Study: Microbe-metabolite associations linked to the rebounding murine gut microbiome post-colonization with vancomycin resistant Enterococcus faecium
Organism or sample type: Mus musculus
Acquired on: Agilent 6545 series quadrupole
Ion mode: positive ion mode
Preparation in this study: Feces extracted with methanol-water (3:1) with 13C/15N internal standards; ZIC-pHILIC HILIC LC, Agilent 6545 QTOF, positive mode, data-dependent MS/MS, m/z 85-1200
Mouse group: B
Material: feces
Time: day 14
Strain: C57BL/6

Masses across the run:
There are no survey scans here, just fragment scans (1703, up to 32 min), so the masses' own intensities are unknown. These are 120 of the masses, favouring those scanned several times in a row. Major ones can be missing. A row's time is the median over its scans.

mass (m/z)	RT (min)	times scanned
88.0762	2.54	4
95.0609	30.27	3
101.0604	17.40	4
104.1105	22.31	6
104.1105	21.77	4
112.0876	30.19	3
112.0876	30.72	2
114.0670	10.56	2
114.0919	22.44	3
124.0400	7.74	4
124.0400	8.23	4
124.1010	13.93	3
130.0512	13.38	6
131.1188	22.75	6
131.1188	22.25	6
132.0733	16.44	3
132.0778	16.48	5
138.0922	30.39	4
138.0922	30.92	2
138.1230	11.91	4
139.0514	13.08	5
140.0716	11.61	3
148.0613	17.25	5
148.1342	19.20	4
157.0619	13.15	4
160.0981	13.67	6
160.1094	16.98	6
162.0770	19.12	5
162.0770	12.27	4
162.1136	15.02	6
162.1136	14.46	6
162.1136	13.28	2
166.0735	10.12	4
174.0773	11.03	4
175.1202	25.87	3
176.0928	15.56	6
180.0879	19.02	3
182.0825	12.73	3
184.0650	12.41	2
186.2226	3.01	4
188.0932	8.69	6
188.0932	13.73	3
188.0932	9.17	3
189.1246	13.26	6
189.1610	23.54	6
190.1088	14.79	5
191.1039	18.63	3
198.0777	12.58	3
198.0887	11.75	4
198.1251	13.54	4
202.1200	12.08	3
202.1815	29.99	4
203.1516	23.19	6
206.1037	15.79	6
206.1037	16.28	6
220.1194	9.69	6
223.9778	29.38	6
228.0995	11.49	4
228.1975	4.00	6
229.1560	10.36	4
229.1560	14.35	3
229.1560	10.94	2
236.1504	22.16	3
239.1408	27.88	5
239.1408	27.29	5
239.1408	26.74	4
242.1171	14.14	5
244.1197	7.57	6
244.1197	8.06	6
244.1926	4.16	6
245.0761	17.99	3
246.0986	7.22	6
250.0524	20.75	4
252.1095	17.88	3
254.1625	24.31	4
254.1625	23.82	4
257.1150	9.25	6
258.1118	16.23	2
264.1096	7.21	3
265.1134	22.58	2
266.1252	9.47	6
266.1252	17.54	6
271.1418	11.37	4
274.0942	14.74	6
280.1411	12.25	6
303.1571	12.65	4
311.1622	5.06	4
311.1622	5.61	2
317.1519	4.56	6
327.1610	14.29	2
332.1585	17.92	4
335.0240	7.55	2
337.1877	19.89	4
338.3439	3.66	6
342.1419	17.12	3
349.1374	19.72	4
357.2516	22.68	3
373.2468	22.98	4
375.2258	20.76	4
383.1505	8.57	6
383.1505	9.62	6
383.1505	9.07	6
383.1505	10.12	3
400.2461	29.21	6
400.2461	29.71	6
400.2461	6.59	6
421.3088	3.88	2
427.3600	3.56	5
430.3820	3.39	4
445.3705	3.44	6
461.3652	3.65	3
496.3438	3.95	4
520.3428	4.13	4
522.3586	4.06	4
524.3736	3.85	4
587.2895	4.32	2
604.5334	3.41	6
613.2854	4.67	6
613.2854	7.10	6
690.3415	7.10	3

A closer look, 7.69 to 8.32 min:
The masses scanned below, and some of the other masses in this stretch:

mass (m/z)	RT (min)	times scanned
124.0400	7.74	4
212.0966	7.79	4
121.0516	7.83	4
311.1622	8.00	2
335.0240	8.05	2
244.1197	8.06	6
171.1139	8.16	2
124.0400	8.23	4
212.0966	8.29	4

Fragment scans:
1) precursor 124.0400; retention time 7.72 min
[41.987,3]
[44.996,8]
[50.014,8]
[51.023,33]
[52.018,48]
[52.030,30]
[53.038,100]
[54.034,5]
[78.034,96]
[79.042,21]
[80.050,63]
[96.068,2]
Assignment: [M+H]+, C6H5NO2, O=C(O)c1cccnc1, nicotinic acid [level 2].
Assigned peaks: 44.996: CHO2+ (loss of C5H5N) | 51.023: C4H3+ (loss of C2H3NO2) | 52.018: C3H2N+ (loss of C3H4O2) | 53.038: C4H5+ (loss of C2HNO2) | 78.034: C5H4N+ (loss of CH2O2) | 79.042: C5H5N+• | 80.050: C5H6N+ (loss of CO2)

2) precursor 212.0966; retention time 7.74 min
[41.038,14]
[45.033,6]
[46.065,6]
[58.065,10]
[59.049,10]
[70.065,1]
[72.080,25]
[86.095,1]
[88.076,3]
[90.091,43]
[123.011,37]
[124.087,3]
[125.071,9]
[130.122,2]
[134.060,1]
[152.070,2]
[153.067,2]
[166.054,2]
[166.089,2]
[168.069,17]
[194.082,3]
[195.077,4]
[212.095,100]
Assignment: Composition C7H18NO4S+; not identified further. Class: Organic sulfonic acids and derivatives.
Assigned peaks: 41.038: C3H5+ | 45.033: C2H5O+ (loss of C5H13NO3S) | 46.065: C2H8N+ (loss of C5H10O4S) | 58.065: C3H8N+ (loss of C4H10O4S) | 59.049: C3H7O+ (loss of C4H11NO3S) | 72.080: C4H10N+ (loss of C3H8O4S) | 88.076: C4H10NO+ (loss of C3H8O3S) | 90.091: C4H12NO+ (loss of C3H6O3S) | 123.011: C3H7O3S+ (loss of C4H11NO) | 166.054: C5H12NO3S+ (loss of C2H6O) | 166.089: C6H16NO2S+ (loss of CH2O2) | 168.069: C5H14NO3S+ (loss of C2H4O) | 212.095: precursor

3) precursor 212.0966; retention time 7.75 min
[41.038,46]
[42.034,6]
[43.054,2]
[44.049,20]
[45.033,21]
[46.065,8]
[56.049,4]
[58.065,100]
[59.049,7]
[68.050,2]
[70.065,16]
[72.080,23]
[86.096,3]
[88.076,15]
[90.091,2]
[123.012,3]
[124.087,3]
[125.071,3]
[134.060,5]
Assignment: [M]+ of C7H18NO4S, probably C[N+](C)(CCO)CCCS(=O)(=O)[O-]. Class: Organic sulfonic acids and derivatives.
Structure candidates for C7H17NO4S [M]+, most likely first: C[N+](C)(CCO)CCCS(=O)(=O)[O-], p=0.81 | not listed, p=0.19
Assigned peaks: 41.038: C3H5+ | 42.034: C2H4N+ | 44.049: C2H6N+ (loss of C5H12O4S) | 45.033: C2H5O+ (loss of C5H13NO3S) | 46.065: C2H8N+ (loss of C5H10O4S) | 56.049: C3H6N+ | 58.065: C3H8N+ dimethyliminium | 59.049: C3H7O+ (loss of C4H11NO3S) | 70.065: C4H8N+ | 72.080: C4H10N+ (loss of C3H8O4S) | 88.076: C4H10NO+ (loss of C3H8O3S)

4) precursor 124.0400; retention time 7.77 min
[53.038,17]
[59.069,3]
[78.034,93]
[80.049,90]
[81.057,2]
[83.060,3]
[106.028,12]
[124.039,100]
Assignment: Neutral formula C6H5NO2 ([M+H]+); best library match nicotinic acid, SMILES O=C(O)c1cccnc1. The spectrum does not separate it from Isonicotinic acid (O=C(O)c1ccncc1).
Assigned peaks: 53.038: C4H5+ (loss of C2HNO2) | 78.034: C5H4N+ (loss of CH2O2) | 80.049: C5H6N+ (loss of CO2) | 106.028: C6H4NO+ (loss of H2O) | 124.039: precursor

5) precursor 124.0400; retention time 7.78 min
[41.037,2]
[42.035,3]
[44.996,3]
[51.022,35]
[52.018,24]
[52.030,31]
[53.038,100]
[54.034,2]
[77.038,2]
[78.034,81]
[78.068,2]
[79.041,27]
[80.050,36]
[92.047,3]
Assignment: Level 2: nicotinic acid | C6H5NO2 | [M+H]+ | O=C(O)c1cccnc1 Ambiguous: Isonicotinic acid (O=C(O)c1ccncc1) fits too.
Assigned peaks: 51.022: C4H3+ (loss of C2H3NO2) | 52.018: C3H2N+ (loss of C3H4O2) | 53.038: C4H5+ (loss of C2HNO2) | 78.034: C5H4N+ (loss of CH2O2) | 79.041: C5H5N+• | 80.050: C5H6N+ (loss of CO2)

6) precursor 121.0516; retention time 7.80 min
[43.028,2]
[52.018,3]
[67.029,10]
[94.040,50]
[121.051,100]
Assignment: [M+H]+ of C5H4N4, probably Purine, c1ncc2nc[nH]c2n1.
Structure candidates for C5H4N4 [M+H]+, most likely first: Purine, c1ncc2nc[nH]c2n1, p=0.86 | not listed, p=0.14
Assigned peaks: 52.018: C3H2N+ (loss of C2H3N3) | 67.029: C3H3N2+ (loss of C2H2N2) | 94.040: C4H4N3+ (loss of HCN) | 121.051: precursor

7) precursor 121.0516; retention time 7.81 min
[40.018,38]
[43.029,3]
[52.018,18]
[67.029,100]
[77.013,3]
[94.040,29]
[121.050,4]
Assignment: Level 2: Purine | C5H4N4 | [M+H]+ | c1ncc2nc[nH]c2n1.
Assigned peaks: 40.018: C2H2N+ (loss of C3H3N3) | 52.018: C3H2N+ (loss of C2H3N3) | 67.029: C3H3N2+ (loss of C2H2N2) | 94.040: C4H4N3+ (loss of HCN) | 121.050: precursor

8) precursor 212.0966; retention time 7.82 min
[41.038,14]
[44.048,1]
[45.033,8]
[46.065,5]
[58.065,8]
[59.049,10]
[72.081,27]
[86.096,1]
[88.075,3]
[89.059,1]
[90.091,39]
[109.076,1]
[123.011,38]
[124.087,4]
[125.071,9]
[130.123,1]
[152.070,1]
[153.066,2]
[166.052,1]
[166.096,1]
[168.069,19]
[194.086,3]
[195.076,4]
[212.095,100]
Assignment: Composition C7H18NO4S+; not identified further. Class: Organic sulfonic acids and derivatives.
Assigned peaks: 41.038: C3H5+ | 45.033: C2H5O+ (loss of C5H13NO3S) | 46.065: C2H8N+ (loss of C5H10O4S) | 58.065: C3H8N+ (loss of C4H10O4S) | 59.049: C3H7O+ (loss of C4H11NO3S) | 72.081: C4H10N+ (loss of C3H8O4S) | 88.075: C4H10NO+ (loss of C3H8O3S) | 90.091: C4H12NO+ (loss of C3H6O3S) | 123.011: C3H7O3S+ (loss of C4H11NO) | 168.069: C5H14NO3S+ (loss of C2H4O) | 212.095: precursor

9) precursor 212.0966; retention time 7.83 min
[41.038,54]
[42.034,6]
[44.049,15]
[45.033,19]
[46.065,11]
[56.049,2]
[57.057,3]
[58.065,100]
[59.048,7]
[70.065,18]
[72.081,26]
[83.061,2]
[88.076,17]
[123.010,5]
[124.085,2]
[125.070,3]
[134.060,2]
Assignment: [M]+ of C7H18NO4S, probably C[N+](C)(CCO)CCCS(=O)(=O)[O-]. Class: Organic sulfonic acids and derivatives.
Structure candidates for C7H17NO4S [M]+, most likely first: C[N+](C)(CCO)CCCS(=O)(=O)[O-], p=0.81 | not listed, p=0.19
Assigned peaks: 41.038: C3H5+ | 42.034: C2H4N+ | 44.049: C2H6N+ (loss of C5H12O4S) | 45.033: C2H5O+ (loss of C5H13NO3S) | 46.065: C2H8N+ (loss of C5H10O4S) | 58.065: C3H8N+ dimethyliminium | 59.048: C3H7O+ (loss of C4H11NO3S) | 70.065: C4H8N+ | 72.081: C4H10N+ (loss of C3H8O4S) | 88.076: C4H10NO+ (loss of C3H8O3S) | 123.010: C3H7O3S+ (loss of C4H11NO)

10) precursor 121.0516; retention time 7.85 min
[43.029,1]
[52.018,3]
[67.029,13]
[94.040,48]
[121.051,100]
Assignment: [M+H]+ of C5H4N4, probably Purine, c1ncc2nc[nH]c2n1.
Structure candidates for C5H4N4 [M+H]+, most likely first: Purine, c1ncc2nc[nH]c2n1, p=0.86 | not listed, p=0.14
Assigned peaks: 52.018: C3H2N+ (loss of C2H3N3) | 67.029: C3H3N2+ (loss of C2H2N2) | 94.040: C4H4N3+ (loss of HCN) | 121.051: precursor

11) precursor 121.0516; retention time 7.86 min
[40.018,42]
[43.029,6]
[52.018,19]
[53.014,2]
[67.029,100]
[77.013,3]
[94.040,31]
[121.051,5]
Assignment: [M+H]+, C5H4N4, c1ncc2nc[nH]c2n1, Purine [level 2].
Assigned peaks: 40.018: C2H2N+ (loss of C3H3N3) | 52.018: C3H2N+ (loss of C2H3N3) | 67.029: C3H3N2+ (loss of C2H2N2) | 94.040: C4H4N3+ (loss of HCN) | 121.051: precursor

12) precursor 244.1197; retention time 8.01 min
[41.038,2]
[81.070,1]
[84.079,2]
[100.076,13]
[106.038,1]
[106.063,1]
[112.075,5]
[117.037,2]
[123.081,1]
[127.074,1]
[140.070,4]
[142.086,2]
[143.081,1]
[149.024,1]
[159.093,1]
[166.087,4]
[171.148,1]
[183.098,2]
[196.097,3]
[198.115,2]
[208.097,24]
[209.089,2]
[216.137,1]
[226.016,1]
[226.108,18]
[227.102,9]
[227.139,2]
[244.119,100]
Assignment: C11H18NO5+; most likely C11H17NO5 as [M+H]+. No structure assigned.
Assigned peaks: 41.038: C3H5+ | 81.070: C6H9+ (loss of C5H9NO5) | 100.076: C5H10NO+ (loss of C6H8O4) | 112.075: C6H10NO+ (loss of C5H8O4) | 123.081: C8H11O+ (loss of C3H7NO4) | 140.070: C7H10NO2+ (loss of C4H8O3) | 142.086: C7H12NO2+ (loss of C4H6O3) | 149.024: C8H5O3+ | 196.097: C10H14NO3+ (loss of CH4O2) | 208.097: C11H14NO3+ (loss of 2 H2O) | 226.108: C11H16NO4+ (loss of H2O) | 244.119: precursor

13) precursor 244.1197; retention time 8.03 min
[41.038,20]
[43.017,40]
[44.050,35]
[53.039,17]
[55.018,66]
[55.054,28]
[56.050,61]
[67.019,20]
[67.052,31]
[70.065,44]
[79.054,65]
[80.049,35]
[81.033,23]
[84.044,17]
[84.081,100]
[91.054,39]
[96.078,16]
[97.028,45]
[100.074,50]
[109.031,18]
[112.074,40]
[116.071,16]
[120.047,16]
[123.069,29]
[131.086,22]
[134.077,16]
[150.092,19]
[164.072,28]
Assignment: C11H18NO5+; most likely C11H17NO5 as [M+H]+. No structure assigned.
Assigned peaks: 41.038: C3H5+ | 43.017: C2H3O+ | 44.050: C2H6N+ | 53.039: C4H5+ (loss of C7H13NO5) | 55.018: C3H3O+ (loss of C8H15NO4) | 55.054: C4H7+ (loss of C7H11NO5) | 70.065: C4H8N+ (loss of C7H10O5) | 79.054: C6H7+ (loss of C5H11NO5) | 80.049: C5H6N+ (loss of C6H12O5) | 81.033: C5H5O+ (loss of C6H13NO4) | 84.044: C4H6NO+ (loss of C7H12O4) | 84.081: C5H10N+ (loss of C6H8O5) | 91.054: C7H7+ (loss of C4H11NO5) | 97.028: C5H5O2+ (loss of C6H13NO3) | 116.071: C5H10NO2+ (loss of C6H8O3) | 131.086: C10H11+ | 150.092: C9H12NO+ (loss of C2H6O4)

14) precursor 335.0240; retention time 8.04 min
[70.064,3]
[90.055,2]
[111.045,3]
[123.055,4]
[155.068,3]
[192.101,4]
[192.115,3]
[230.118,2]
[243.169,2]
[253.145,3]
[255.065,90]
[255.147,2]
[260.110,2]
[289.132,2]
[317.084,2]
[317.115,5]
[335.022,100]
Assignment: C15H11O7S+; most likely C15H10O7S as [M+H]+. No structure assigned. Class: Isoflavonoids. This scan alone may not settle the call.
Structure candidates for C15H10O7S [M+H]+, most likely first: [3-(4-hydroxyphenyl)-4-oxochromen-7-yl] hydrogen sulfate, O=c1c(-c2ccc(O)cc2)coc2cc(OS(=O)(=O)O)ccc12, p=0.14 | not listed, p=0.86
Assigned peaks: 255.065: C15H11O4+ (loss of SO3) | 335.022: precursor

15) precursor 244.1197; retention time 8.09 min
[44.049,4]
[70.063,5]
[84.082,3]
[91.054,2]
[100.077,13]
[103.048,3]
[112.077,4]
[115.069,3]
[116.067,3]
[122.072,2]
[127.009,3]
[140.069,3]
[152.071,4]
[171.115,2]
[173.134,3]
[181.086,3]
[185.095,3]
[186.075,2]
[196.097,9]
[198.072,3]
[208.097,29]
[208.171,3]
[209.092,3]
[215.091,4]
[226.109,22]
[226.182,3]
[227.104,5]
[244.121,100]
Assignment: Losses from the precursor: H2O to 226.109, 2 H2O to 208.097, C5H8O4 to 112.077. Low-mass fragments fit 122.072 C6H8N3+, 91.054 C7H7+, 44.049 C2H6N+.

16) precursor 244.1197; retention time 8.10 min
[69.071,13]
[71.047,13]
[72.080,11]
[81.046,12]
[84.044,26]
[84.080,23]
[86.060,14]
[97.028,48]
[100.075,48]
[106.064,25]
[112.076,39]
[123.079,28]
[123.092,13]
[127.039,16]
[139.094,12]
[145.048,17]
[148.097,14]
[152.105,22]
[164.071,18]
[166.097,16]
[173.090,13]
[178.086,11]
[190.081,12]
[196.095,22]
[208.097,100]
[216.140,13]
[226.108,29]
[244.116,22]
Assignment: Ion formula probably C11H18NO5+.
Assigned peaks: 69.071: C5H9+ (loss of C6H9NO5) | 72.080: C4H10N+ (loss of C7H8O5) | 84.044: C4H6NO+ (loss of C7H12O4) | 84.080: C5H10N+ (loss of C6H8O5) | 86.060: C4H8NO+ (loss of C7H10O4) | 97.028: C5H5O2+ (loss of C6H13NO3) | 100.075: C5H10NO+ (loss of C6H8O4) | 112.076: C6H10NO+ (loss of C5H8O4) | 127.039: C6H7O3+ (loss of C5H11NO2) | 148.097: C6H14NO3+ (loss of C5H4O2) | 164.071: C9H10NO2+ | 178.086: C10H12NO2+ | 208.097: C11H14NO3+ (loss of 2 H2O) | 226.108: C11H16NO4+ (loss of H2O) | 244.116: precursor

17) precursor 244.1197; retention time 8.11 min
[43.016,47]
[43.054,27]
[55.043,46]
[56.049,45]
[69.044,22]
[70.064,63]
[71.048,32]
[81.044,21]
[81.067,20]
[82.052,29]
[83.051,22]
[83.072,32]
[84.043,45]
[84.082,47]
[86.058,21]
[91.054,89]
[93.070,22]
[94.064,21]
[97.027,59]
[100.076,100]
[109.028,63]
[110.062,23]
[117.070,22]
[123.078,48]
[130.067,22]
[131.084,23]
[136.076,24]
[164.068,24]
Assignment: Ion formula probably C11H18NO5+. This scan alone may not settle the call.
Assigned peaks: 43.054: C3H7+ | 56.049: C3H6N+ (loss of C8H12O5) | 70.064: C4H8N+ (loss of C7H10O5) | 71.048: C4H7O+ (loss of C7H11NO4) | 91.054: C7H7+ (loss of C4H11NO5) | 93.070: C7H9+ (loss of C4H9NO5) | 97.027: C5H5O2+ (loss of C6H13NO3) | 100.076: C5H10NO+ (loss of C6H8O4) | 109.028: C6H5O2+ (loss of C5H13NO3) | 117.070: C9H9+ | 131.084: C10H11+ | 136.076: C8H10NO+ (loss of C3H8O4)

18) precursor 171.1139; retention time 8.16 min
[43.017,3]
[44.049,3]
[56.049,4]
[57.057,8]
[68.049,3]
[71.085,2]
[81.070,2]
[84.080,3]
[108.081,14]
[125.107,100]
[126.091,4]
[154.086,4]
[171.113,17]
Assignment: C8H15N2O2+; most likely C8H14N2O2 as [M+H]+. No structure assigned. Class: Carboxylic acids and derivatives.
Assigned peaks: 56.049: C3H6N+ (loss of C5H9NO2) | 108.081: C7H10N+ (loss of CH5NO2) | 125.107: C7H13N2+ (loss of CH2O2) | 126.091: C7H12NO+ (loss of CH3NO) | 171.113: precursor

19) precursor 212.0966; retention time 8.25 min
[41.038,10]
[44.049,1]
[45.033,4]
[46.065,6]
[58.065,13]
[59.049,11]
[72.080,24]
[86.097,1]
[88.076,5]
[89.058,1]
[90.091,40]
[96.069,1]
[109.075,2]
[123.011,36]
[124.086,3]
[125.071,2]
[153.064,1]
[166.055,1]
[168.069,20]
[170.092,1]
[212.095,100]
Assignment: Composition C7H18NO4S+; not identified further. Class: Organic sulfonic acids and derivatives.
Assigned peaks: 41.038: C3H5+ | 45.033: C2H5O+ (loss of C5H13NO3S) | 46.065: C2H8N+ (loss of C5H10O4S) | 58.065: C3H8N+ (loss of C4H10O4S) | 59.049: C3H7O+ (loss of C4H11NO3S) | 72.080: C4H10N+ (loss of C3H8O4S) | 88.076: C4H10NO+ (loss of C3H8O3S) | 90.091: C4H12NO+ (loss of C3H6O3S) | 123.011: C3H7O3S+ (loss of C4H11NO) | 168.069: C5H14NO3S+ (loss of C2H4O) | 212.095: precursor

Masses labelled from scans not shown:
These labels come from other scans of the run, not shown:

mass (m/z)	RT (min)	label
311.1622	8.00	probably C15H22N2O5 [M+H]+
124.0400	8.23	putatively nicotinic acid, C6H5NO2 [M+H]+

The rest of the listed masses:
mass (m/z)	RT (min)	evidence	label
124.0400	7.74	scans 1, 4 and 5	putatively nicotinic acid, C6H5NO2 [M+H]+
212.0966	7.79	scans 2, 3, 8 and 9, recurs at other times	likely C[N+](C)(CCO)CCCS(=O)(=O)[O-], C7H18NO4S [M]+, usually a lab contaminant (perhaps background, or a peak's tail)
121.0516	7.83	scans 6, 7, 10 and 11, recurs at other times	likely Purine, C5H4N4 [M+H]+ (perhaps background, or a peak's tail)
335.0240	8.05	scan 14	probably C15H10O7S [M+H]+
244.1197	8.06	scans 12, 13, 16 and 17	probably C11H17NO5 [M+H]+
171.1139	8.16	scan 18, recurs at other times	probably C8H14N2O2 [M+H]+ (perhaps background, or a peak's tail)
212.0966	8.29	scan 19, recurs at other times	C7H18NO4S+ (perhaps background, or a peak's tail)